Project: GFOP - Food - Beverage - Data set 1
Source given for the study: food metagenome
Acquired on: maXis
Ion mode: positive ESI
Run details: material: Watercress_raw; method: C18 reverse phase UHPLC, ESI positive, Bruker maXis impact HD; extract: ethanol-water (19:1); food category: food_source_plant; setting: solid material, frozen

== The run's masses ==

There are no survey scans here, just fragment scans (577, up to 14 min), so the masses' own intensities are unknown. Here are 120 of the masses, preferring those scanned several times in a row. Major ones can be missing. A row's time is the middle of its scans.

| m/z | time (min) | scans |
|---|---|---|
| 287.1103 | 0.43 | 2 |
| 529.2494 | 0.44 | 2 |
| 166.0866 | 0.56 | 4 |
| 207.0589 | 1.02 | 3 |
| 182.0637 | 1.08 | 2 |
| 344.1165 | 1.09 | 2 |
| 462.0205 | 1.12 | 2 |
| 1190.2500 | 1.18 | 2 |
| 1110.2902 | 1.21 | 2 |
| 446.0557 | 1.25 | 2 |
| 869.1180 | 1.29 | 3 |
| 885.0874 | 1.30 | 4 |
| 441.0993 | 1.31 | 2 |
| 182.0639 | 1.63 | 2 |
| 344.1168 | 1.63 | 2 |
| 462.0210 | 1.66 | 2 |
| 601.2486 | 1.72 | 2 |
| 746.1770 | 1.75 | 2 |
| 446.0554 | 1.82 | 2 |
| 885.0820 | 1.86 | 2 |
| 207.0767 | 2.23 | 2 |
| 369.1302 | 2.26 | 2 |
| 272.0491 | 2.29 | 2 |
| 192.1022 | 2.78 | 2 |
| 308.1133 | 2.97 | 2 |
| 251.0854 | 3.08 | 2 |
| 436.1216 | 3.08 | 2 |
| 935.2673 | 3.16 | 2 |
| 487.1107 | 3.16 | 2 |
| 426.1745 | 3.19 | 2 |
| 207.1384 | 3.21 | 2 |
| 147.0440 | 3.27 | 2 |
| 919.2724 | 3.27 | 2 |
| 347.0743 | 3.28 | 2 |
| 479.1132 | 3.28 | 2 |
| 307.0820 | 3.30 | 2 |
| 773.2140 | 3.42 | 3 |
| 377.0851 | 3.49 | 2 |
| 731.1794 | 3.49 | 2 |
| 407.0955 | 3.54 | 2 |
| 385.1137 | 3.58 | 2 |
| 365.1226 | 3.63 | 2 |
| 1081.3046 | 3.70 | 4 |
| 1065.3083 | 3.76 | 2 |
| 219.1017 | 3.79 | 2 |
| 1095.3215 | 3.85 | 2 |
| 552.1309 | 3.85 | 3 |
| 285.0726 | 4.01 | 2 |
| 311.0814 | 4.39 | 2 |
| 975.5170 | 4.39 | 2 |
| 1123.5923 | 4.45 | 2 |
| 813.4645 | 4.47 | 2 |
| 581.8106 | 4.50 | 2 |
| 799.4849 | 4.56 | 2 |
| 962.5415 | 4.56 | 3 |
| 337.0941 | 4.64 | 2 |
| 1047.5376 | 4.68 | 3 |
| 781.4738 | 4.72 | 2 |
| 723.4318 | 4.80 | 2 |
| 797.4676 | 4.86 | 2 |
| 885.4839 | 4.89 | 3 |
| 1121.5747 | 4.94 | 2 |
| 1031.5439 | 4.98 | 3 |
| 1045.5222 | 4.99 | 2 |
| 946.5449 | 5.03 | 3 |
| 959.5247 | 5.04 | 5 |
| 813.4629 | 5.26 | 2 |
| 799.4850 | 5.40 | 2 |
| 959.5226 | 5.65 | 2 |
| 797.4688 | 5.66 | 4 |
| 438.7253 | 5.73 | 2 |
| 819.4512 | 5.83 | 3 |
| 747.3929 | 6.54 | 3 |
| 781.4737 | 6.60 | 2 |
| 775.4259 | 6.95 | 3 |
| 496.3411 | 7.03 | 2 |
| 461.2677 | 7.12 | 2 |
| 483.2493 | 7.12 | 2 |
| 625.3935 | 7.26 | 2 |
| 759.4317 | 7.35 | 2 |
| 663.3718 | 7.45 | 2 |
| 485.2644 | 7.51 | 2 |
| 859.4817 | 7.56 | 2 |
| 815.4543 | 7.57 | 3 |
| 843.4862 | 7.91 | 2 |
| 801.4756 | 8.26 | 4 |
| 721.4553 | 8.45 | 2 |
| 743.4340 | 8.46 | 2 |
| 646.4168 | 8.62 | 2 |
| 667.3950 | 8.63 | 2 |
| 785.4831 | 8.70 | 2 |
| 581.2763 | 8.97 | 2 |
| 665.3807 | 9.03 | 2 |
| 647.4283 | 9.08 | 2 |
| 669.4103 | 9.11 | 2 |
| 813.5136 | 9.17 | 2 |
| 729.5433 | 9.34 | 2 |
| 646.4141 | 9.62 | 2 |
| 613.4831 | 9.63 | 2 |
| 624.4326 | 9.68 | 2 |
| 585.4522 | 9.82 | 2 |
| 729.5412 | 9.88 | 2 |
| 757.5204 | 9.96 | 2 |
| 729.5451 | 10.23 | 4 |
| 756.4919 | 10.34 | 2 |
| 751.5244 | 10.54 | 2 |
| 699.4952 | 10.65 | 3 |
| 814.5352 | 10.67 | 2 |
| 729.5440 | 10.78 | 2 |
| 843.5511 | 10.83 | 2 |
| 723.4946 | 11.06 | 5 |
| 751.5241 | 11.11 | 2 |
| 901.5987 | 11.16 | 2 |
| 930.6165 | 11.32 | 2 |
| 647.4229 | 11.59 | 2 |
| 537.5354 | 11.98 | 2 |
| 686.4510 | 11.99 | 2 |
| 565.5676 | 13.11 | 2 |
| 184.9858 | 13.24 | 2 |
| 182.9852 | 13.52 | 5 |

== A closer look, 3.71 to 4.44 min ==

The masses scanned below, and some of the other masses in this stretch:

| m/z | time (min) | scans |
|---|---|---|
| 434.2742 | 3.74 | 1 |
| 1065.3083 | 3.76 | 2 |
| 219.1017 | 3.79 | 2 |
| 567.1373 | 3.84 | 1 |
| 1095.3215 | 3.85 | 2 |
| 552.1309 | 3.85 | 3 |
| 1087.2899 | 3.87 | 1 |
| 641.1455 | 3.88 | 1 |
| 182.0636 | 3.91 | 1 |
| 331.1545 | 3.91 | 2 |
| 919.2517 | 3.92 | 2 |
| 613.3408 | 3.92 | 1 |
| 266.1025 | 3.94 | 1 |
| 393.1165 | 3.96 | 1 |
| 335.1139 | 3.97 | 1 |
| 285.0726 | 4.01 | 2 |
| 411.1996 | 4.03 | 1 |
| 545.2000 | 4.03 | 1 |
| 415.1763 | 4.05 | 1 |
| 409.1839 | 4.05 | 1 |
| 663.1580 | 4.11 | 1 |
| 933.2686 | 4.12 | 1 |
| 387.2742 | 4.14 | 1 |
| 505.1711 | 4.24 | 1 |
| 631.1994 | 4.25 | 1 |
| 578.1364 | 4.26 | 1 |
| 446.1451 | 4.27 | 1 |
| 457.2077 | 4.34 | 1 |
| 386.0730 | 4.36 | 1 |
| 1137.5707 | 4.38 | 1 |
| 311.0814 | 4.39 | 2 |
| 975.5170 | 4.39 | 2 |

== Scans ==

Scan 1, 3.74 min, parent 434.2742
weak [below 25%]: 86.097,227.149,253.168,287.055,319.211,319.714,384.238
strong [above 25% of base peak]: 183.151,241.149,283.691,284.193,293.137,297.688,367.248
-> By mass alone: 86.097 C5H12N+. No confident formula. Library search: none.

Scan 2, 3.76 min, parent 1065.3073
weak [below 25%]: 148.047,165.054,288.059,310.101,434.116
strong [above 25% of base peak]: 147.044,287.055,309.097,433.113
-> [M+H]+ of C48H56O27; a weak lead is CC1OC(Oc2cc(O)c3c(=O)c(OC4OC(CO)C(O)C(O)C4OC4OC(COC(=O)C=Cc5ccc(O)cc5)C(O)C(O)C4OC4OC(CO)C(O)C(O)C4O)c(-c4ccc(O)cc4)oc3c2)C(O)C(O)C1O or something close to it. Estimated probability 0.52. Likely class: Flavonoids.
Annotated peaks: 433.113 C21H21O10+; 309.097 C15H17O7+; 287.055 C15H11O6+; 165.054 C9H9O3+; 147.044 C9H7O2+

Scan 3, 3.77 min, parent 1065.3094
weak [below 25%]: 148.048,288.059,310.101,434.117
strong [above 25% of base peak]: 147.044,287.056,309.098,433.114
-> [M+H]+ of C48H56O27; a weak lead is CC1OC(Oc2cc(O)c3c(=O)c(OC4OC(CO)C(O)C(O)C4OC4OC(COC(=O)C=Cc5ccc(O)cc5)C(O)C(O)C4OC4OC(CO)C(O)C(O)C4O)c(-c4ccc(O)cc4)oc3c2)C(O)C(O)C1O or something close to it. Estimated probability 0.52.
Annotated peaks: 433.114 C21H21O10+; 309.098 C15H17O7+; 287.056 C15H11O6+; 147.044 C9H7O2+

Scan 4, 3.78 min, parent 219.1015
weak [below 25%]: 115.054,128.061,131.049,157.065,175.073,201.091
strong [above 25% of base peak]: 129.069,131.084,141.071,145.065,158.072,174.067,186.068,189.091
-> Ion formula C13H15O3+; adduct and structure open. Estimated probability 1.00.
Annotated peaks: 201.091 C13H13O2+ loss of H2O; 189.091 C12H13O2+ loss of CH2O; 186.068 C12H10O2+•; 174.067 C11H10O2+•; 158.072 C11H10O+•; 157.065 C11H9O+ loss of C2H6O2; 145.065 C10H9O+ loss of C3H6O2; 141.071 C11H9+ loss of C2H6O3; 131.049 C9H7O+ loss of C4H8O2; 129.069 C10H9+ loss of C3H6O3; 128.061 C10H8+•; 115.054 C9H7+ loss of C4H8O3

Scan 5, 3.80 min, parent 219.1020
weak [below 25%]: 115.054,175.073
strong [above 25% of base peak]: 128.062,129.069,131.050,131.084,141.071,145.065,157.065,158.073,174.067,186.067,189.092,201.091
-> Ion formula C13H15O3+; adduct and structure open. Estimated probability 1.00.
Annotated peaks: 201.091 C13H13O2+ loss of H2O; 189.092 C12H13O2+ loss of CH2O; 186.067 C12H10O2+•; 174.067 C11H10O2+•; 158.073 C11H10O+•; 157.065 C11H9O+ loss of C2H6O2; 145.065 C10H9O+ loss of C3H6O2; 141.071 C11H9+ loss of C2H6O3; 131.050 C9H7O+ loss of C4H8O2; 129.069 C10H9+ loss of C3H6O3; 128.062 C10H8+•; 115.054 C9H7+ loss of C4H8O3

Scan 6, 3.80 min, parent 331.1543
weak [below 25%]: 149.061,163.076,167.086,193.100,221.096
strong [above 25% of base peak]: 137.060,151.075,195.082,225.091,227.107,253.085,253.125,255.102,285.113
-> Ion formula C19H23O5+; adduct and structure open. Estimated probability 1.00.
Annotated peaks: 285.113 C17H17O4+ loss of C2H6O; 255.102 C16H15O3+ loss of C3H8O2; 227.107 C15H15O2+ loss of C4H8O3; 225.091 C15H13O2+ loss of C4H10O3; 221.096 C16H13O+; 195.082 C14H11O+ loss of C5H12O4; 167.086 C13H11+ loss of C6H12O5; 163.076 C10H11O2+ loss of C9H12O3; 151.075 C9H11O2+ loss of C10H12O3; 137.060 C8H9O2+ loss of C11H14O3

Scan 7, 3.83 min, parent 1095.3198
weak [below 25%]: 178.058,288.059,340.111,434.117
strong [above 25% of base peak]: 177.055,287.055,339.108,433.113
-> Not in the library, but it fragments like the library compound (CC1OC(OC2C(Oc3c(-c4ccc(O)cc4)oc4cc(OC5OC(CO)C(O)C(OC6OC(CO)C(O)C(O)C6O)C5OC(=O)C=Cc5ccc(O)cc5)cc(O)c4c3=O)OC(CO)C(O)C2O)C(O)C(O)C1O) offset by +30.0106 = +CH2O. Ion C49H59O28+, neutral C49H58O28. The scaffold is a hypothesis.
Annotated peaks: 339.108 C16H19O8+; 287.055 C15H11O6+; 177.055 C10H9O3+

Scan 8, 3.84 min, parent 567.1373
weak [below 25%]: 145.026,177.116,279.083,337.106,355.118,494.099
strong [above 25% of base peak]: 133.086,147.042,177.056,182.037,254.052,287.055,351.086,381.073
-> By mass alone: 133.086 C6H13O3+. No confident formula. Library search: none.

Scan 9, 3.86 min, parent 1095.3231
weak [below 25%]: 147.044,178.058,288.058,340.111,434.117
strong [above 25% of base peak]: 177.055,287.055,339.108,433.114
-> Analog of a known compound (CC1OC(OC2C(Oc3c(-c4ccc(O)cc4)oc4cc(OC5OC(CO)C(O)C(OC6OC(CO)C(O)C(O)C6O)C5OC(=O)C=Cc5ccc(O)cc5)cc(O)c4c3=O)OC(CO)C(O)C2O)C(O)C(O)C1O); mass difference +30.0106, +CH2O. Likely C49H58O28, observed as [M+H]+. The formula is firmer than the structure.
Annotated peaks: 339.108 C16H19O8+; 287.055 C15H11O6+; 177.055 C10H9O3+; 147.044 C9H7O2+

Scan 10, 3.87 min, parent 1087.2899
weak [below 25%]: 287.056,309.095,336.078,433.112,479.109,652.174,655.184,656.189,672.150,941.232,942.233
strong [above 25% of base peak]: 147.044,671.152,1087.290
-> Ion C48H56NaO27+, likely [M+Na]+ of C48H56O27; structure open. Estimated probability 0.74.
Annotated peaks: 1087.290 precursor; 941.232 C42H46NaO23+ loss of C6H10O4; 655.184 C27H36NaO17+; 336.078 C23H12O3+•; 309.095 C13H18NaO7+; 287.056 C15H11O6+; 147.044 C9H7O2+

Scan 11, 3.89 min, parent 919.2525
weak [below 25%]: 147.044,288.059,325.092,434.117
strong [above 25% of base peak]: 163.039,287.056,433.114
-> Ion formula C42H47O23+; adduct and structure open. Estimated probability 1.00. Likely class: Flavonoids.
Annotated peaks: 433.114 C21H21O10+; 325.092 C15H17O8+; 287.056 C15H11O6+; 163.039 C9H7O3+; 147.044 C9H7O2+

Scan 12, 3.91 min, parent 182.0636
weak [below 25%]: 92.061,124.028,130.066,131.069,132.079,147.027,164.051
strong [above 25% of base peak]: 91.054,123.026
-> Ion C9H12NOS+, likely [M+H]+ of C9H11NOS; structure open. Estimated probability 0.98.
Annotated peaks: 147.027 C9H7S+ loss of H2O + NH3; 130.066 C9H8N+; 123.026 C7H7S+ loss of C2H5NO; 91.054 C7H7+ loss of C2H5NOS

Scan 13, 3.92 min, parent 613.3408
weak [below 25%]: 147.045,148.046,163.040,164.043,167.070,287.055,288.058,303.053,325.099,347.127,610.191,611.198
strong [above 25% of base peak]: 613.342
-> Ion formula C26H54NaO14+; adduct and structure open. Another ion of the same compound would help confirm this.

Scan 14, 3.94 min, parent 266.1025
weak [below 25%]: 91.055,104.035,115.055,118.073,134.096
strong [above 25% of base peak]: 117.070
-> Tentative composition C13H16NO5+. Estimated probability 0.73.
Annotated peaks: 134.096 C9H12N+ loss of C4H4O5; 117.070 C9H9+ loss of C4H7NO5; 104.035 C3H6NO3+ loss of C10H10O2; 91.055 C7H7+ loss of C6H9NO5

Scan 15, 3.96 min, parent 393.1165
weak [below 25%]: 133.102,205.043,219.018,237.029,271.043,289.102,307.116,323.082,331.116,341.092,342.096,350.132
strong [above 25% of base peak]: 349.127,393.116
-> Neutral losses: CO2 to 349.127, C3H2O3 to 307.116. No confident formula. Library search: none.

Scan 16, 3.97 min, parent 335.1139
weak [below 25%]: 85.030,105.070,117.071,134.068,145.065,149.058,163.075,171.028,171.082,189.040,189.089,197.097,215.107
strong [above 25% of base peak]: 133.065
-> By mass alone: 117.071 C9H9+, 105.070 C8H9+. No confident formula. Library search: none.

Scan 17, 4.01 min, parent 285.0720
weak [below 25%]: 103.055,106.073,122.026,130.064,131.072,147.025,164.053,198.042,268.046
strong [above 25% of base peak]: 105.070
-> Ranked ion formulas (unconfirmed): C11H13N2O7+ 0.78. Top candidate: [M+H]+ of C11H12N2O7. Under C11H13N2O7+: fragment formulas: 268.046 C11H10NO7+, 105.070 C8H9+, 103.055 C8H7+. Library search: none.

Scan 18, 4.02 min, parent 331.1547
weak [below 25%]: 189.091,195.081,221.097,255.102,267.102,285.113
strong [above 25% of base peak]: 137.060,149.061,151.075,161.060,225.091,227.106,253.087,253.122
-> Ion C19H23O5+, likely [M+H]+ of C19H22O5; structure open. Estimated probability 0.98.
Annotated peaks: 285.113 C17H17O4+ loss of C2H6O; 267.102 C17H15O3+; 255.102 C16H15O3+ loss of C3H8O2; 253.122 C17H17O2+ loss of C2H6O3; 227.106 C15H15O2+ loss of C4H8O3; 225.091 C15H13O2+ loss of C4H10O3; 195.081 C14H11O+ loss of C5H12O4; 189.091 C12H13O2+ loss of C7H10O3; 161.060 C10H9O2+ loss of C9H14O3; 151.075 C9H11O2+ loss of C10H12O3; 149.061 C9H9O2+ loss of C10H14O3; 137.060 C8H9O2+ loss of C11H14O3

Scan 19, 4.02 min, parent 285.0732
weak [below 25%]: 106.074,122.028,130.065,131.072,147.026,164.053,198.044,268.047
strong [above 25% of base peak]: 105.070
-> Ion C12H17N2O2S2+, likely [M+H]+ of C12H16N2O2S2; structure open. Estimated probability 0.70.
Chance of each structure for C12H16N2O2S2 [M+H]+: 0.29 NC(CSC(=S)NCCc1ccccc1)C(=O)O; 0.71 something else
Annotated peaks: 268.047 C12H14NO2S2+ loss of NH3; 164.053 C9H10NS+ loss of C3H7NO2S; 147.026 C9H7S+ loss of C3H10N2O2S; 130.065 C9H8N+ loss of C3H9NO2S2; 122.028 C3H8NO2S+ loss of C9H9NS; 105.070 C8H9+ loss of C4H8N2O2S2

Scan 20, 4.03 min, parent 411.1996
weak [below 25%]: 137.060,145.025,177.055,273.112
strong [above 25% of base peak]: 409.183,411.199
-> Tentative composition C19H32NaO8+.

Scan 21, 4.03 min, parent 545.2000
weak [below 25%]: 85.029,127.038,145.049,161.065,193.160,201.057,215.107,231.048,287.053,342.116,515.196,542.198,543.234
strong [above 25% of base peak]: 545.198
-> Tentative composition C26H34NaO11+. This scan alone may not settle the call. Estimated probability 0.81.
Annotated peaks: 545.198 precursor; 287.053 C13H12NaO6+; 231.048 C7H12NaO7+; 215.107 C14H15O2+; 145.049 C6H9O4+; 127.038 C6H7O3+; 85.029 C4H5O2+

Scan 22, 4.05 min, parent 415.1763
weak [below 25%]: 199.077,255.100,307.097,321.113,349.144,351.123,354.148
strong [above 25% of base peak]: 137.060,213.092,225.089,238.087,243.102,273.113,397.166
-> Ion C23H27O7+, likely [M+H]+ of C23H26O7; structure open. Estimated probability 0.83.
Annotated peaks: 397.166 C23H25O6+ loss of H2O; 354.148 C21H22O5+•; 351.123 C21H19O5+; 349.144 C22H21O4+; 321.113 C20H17O4+; 273.113 C16H17O4+ loss of C7H10O3; 243.102 C15H15O3+ loss of C8H12O4; 213.092 C14H13O2+; 137.060 C8H9O2+

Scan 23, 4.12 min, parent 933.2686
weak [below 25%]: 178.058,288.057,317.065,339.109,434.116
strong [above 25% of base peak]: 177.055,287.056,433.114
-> Ion formula C43H49O23+; adduct and structure open. Estimated probability 1.00. Likely class: Flavonoids.
Annotated peaks: 433.114 C21H21O10+; 317.065 C16H13O7+; 287.056 C15H11O6+; 177.055 C10H9O3+

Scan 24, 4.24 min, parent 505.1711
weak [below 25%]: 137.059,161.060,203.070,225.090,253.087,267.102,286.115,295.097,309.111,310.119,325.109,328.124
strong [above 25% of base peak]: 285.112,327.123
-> Ion C25H29O11+, likely [M+H]+ of C25H28O11; structure open. Estimated probability 0.87.
Annotated peaks: 327.123 C19H19O5+ loss of C6H10O6; 295.097 C18H15O4+; 285.112 C17H17O4+; 267.102 C17H15O3+; 253.087 C16H13O3+; 225.090 C15H13O2+; 203.070 C12H11O3+; 161.060 C10H9O2+; 137.059 C8H9O2+

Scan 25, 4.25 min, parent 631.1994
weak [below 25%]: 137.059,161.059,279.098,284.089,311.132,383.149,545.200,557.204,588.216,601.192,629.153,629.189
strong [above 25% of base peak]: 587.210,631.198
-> Neutral losses: CO2 to 587.210, C3H2O3 to 545.200. No confident formula. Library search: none.

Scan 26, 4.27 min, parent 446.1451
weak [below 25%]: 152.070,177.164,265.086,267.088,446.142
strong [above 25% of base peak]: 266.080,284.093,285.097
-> Formula only (level 4): ion C22H24NO9+; adduct uncertain.
Annotated peaks: 446.142 precursor; 284.093 C16H14NO4+ loss of C6H10O5; 267.088 C16H13NO3+•; 266.080 C16H12NO3+ loss of C6H12O6; 265.086 C17H13O3+ loss of C5H11NO6

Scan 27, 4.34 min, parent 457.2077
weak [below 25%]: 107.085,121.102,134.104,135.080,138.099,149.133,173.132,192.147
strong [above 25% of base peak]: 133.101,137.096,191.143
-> Ion formula C22H33O10+; adduct and structure open. Estimated probability 0.98. Likely class: Fatty Acyls.
Annotated peaks: 191.143 C13H19O+; 173.132 C13H17+; 149.133 C11H17+; 137.096 C9H13O+; 135.080 C9H11O+; 133.101 C10H13+; 107.085 C8H11+

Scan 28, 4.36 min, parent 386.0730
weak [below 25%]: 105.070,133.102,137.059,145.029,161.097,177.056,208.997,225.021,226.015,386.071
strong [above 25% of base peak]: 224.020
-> Neutral losses: C6H10O5 to 224.020. By mass alone: 133.102 C10H13+, 105.070 C8H9+. No confident formula. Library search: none.

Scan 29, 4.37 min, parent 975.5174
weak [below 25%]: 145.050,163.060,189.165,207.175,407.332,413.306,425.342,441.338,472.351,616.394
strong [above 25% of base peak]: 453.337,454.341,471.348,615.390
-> [M+H]+ of C48H78O20; a weak lead is CC1(C)CCC2(C(=O)OC3OC(CO)C(O)C(O)C3OC3OC(CO)C(O)C(O)C3O)CCC3(C)C(=CCC4C5(C)CC(O)C(OC6OC(CO)C(O)C(O)C6O)C(C)(CO)C5CCC43C)C2C1 or something close to it. Estimated probability 0.52. Likely class: Prenol lipids.
Annotated peaks: 615.390 C36H55O8+; 471.348 C30H47O4+; 453.337 C30H45O3+; 441.338 C29H45O3+; 425.342 C29H45O2+; 413.306 C27H41O3+; 407.332 C29H43O+; 207.175 C14H23O+; 189.165 C14H21+; 163.060 C6H11O5+; 145.050 C6H9O4+

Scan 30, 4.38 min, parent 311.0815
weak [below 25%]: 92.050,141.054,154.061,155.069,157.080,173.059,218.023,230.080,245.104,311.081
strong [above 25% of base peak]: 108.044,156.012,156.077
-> Likely Sulfadimethoxine, COc1cc(NS(=O)(=O)c2ccc(N)cc2)nc(OC)n1 (C12H14N4O4S, [M+H]+). Estimated probability 0.79. Likely class: Benzene and substituted derivatives.
Chance of each structure for C12H14N4O4S [M+H]+: 0.79 Sulfadimethoxine, COc1cc(NS(=O)(=O)c2ccc(N)cc2)nc(OC)n1; 0.09 sulphamoprine, COc1cc(OC)nc(NS(=O)(=O)c2ccc(N)cc2)n1; 0.05 Sulfadoxine, COc1ncnc(NS(=O)(=O)c2ccc(N)cc2)c1OC; 0.07 something else
Annotated peaks: 311.081 precursor; 245.104 C12H13N4O2+ loss of H2O2S; 218.023 C6H8N3O4S+ loss of C6H7N; 156.077 C6H10N3O2+ loss of C6H5NO2S; 156.012 C6H6NO2S+ loss of C6H9N3O2; 154.061 C6H8N3O2+ loss of C6H7NO2S; 108.044 C6H6NO+; 92.050 C6H6N+

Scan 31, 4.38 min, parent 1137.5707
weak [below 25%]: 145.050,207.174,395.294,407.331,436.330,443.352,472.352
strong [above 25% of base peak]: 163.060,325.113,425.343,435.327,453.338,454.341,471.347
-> [M+H]+ of C54H88O25; a weak lead is CC1(C)CCC2(C(=O)OC3OC(COC4OC(CO)C(O)C(O)C4O)C(O)C(O)C3OC3OC(CO)C(O)C(O)C3O)CCC3(C)C(=CCC4C5(C)CC(O)C(OC6OC(CO)C(O)C(O)C6O)C(C)(CO)C5CCC43C)C2C1 or something close to it. Estimated probability 0.51.
Annotated peaks: 471.347 C30H47O4+; 453.338 C30H45O3+; 443.352 C29H47O3+; 435.327 C30H43O2+; 425.343 C29H45O2+; 407.331 C29H43O+; 395.294 C27H39O2+; 325.113 C12H21O10+; 207.174 C14H23O+; 163.060 C6H11O5+; 145.050 C6H9O4+

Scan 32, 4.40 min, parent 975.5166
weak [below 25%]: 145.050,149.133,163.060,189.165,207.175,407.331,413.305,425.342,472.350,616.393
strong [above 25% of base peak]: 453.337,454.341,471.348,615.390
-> [M+H]+ of C48H78O20; a weak lead is CC1(C)CCC2(C(=O)OC3OC(CO)C(O)C(O)C3OC3OC(CO)C(O)C(O)C3O)CCC3(C)C(=CCC4C5(C)CC(O)C(OC6OC(CO)C(O)C(O)C6O)C(C)(CO)C5CCC43C)C2C1 or something close to it. Estimated probability 0.52. Likely class: Prenol lipids.
Annotated peaks: 615.390 C36H55O8+; 471.348 C30H47O4+; 453.337 C30H45O3+; 425.342 C29H45O2+; 413.305 C27H41O3+; 407.331 C29H43O+; 207.175 C14H23O+; 189.165 C14H21+; 163.060 C6H11O5+; 149.133 C11H17+; 145.050 C6H9O4+

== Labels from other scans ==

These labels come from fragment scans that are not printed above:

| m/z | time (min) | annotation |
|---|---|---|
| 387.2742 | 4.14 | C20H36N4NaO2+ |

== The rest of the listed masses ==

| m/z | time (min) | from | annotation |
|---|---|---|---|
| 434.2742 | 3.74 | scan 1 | unassigned |
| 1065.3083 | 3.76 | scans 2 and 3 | tentatively CC1OC(Oc2cc(O)c3c(=O)c(OC4OC(CO)C(O)C(O)C4OC4OC(COC(=O)C=Cc5ccc(O)cc5)C(O)C(O)C4OC4OC(CO)C(O)C(O)C4O)c(-c4ccc(O)cc4)oc3c2)C(O)C(O)C1O or an isomer, C48H56O27 [M+H]+ |
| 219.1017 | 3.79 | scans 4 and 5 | C13H15O3+ |
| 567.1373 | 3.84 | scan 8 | unassigned |
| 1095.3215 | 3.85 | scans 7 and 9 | probably C49H58O28 [M+H]+ |
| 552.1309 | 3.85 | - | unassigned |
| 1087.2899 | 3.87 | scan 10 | probably C48H56O27 [M+Na]+ |
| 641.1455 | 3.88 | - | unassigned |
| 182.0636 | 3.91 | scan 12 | probably C9H11NOS [M+H]+ |
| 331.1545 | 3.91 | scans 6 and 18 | probably C19H22O5 [M+H]+ |
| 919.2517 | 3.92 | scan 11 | C42H47O23+ |
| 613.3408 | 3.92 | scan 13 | probably C26H54NaO14+ |
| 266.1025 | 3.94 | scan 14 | tentatively C13H16NO5+ |
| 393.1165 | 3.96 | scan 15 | unassigned |
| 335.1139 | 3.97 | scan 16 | unassigned |
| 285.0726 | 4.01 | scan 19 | probably C12H16N2O2S2 [M+H]+ |
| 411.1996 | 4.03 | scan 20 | tentatively C19H32NaO8+ |
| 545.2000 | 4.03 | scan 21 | tentatively C26H34NaO11+ |
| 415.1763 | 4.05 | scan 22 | probably C23H26O7 [M+H]+ |
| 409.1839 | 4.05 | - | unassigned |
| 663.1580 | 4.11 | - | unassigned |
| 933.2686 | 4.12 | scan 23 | C43H49O23+ |
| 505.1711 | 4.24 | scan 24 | probably C25H28O11 [M+H]+ |
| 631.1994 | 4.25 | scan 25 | unassigned |
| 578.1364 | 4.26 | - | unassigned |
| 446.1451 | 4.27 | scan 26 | C22H24NO9+ |
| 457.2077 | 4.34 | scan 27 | C22H33O10+ |
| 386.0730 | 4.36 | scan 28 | unassigned |
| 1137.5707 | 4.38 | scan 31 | tentatively CC1(C)CCC2(C(=O)OC3OC(COC4OC(CO)C(O)C(O)C4O)C(O)C(O)C3OC3OC(CO)C(O)C(O)C3O)CCC3(C)C(=CCC4C5(C)CC(O)C(OC6OC(CO)C(O)C(O)C6O)C(C)(CO)C5CCC43C)C2C1 or an isomer, C54H88O25 [M+H]+ |
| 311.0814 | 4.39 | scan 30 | likely Sulfadimethoxine, C12H14N4O4S [M+H]+, often an added standard |
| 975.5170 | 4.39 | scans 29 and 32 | tentatively CC1(C)CCC2(C(=O)OC3OC(CO)C(O)C(O)C3OC3OC(CO)C(O)C(O)C3O)CCC3(C)C(=CCC4C5(C)CC(O)C(OC6OC(CO)C(O)C(O)C6O)C(C)(CO)C5CCC43C)C2C1 or an isomer, C48H78O20 [M+H]+ |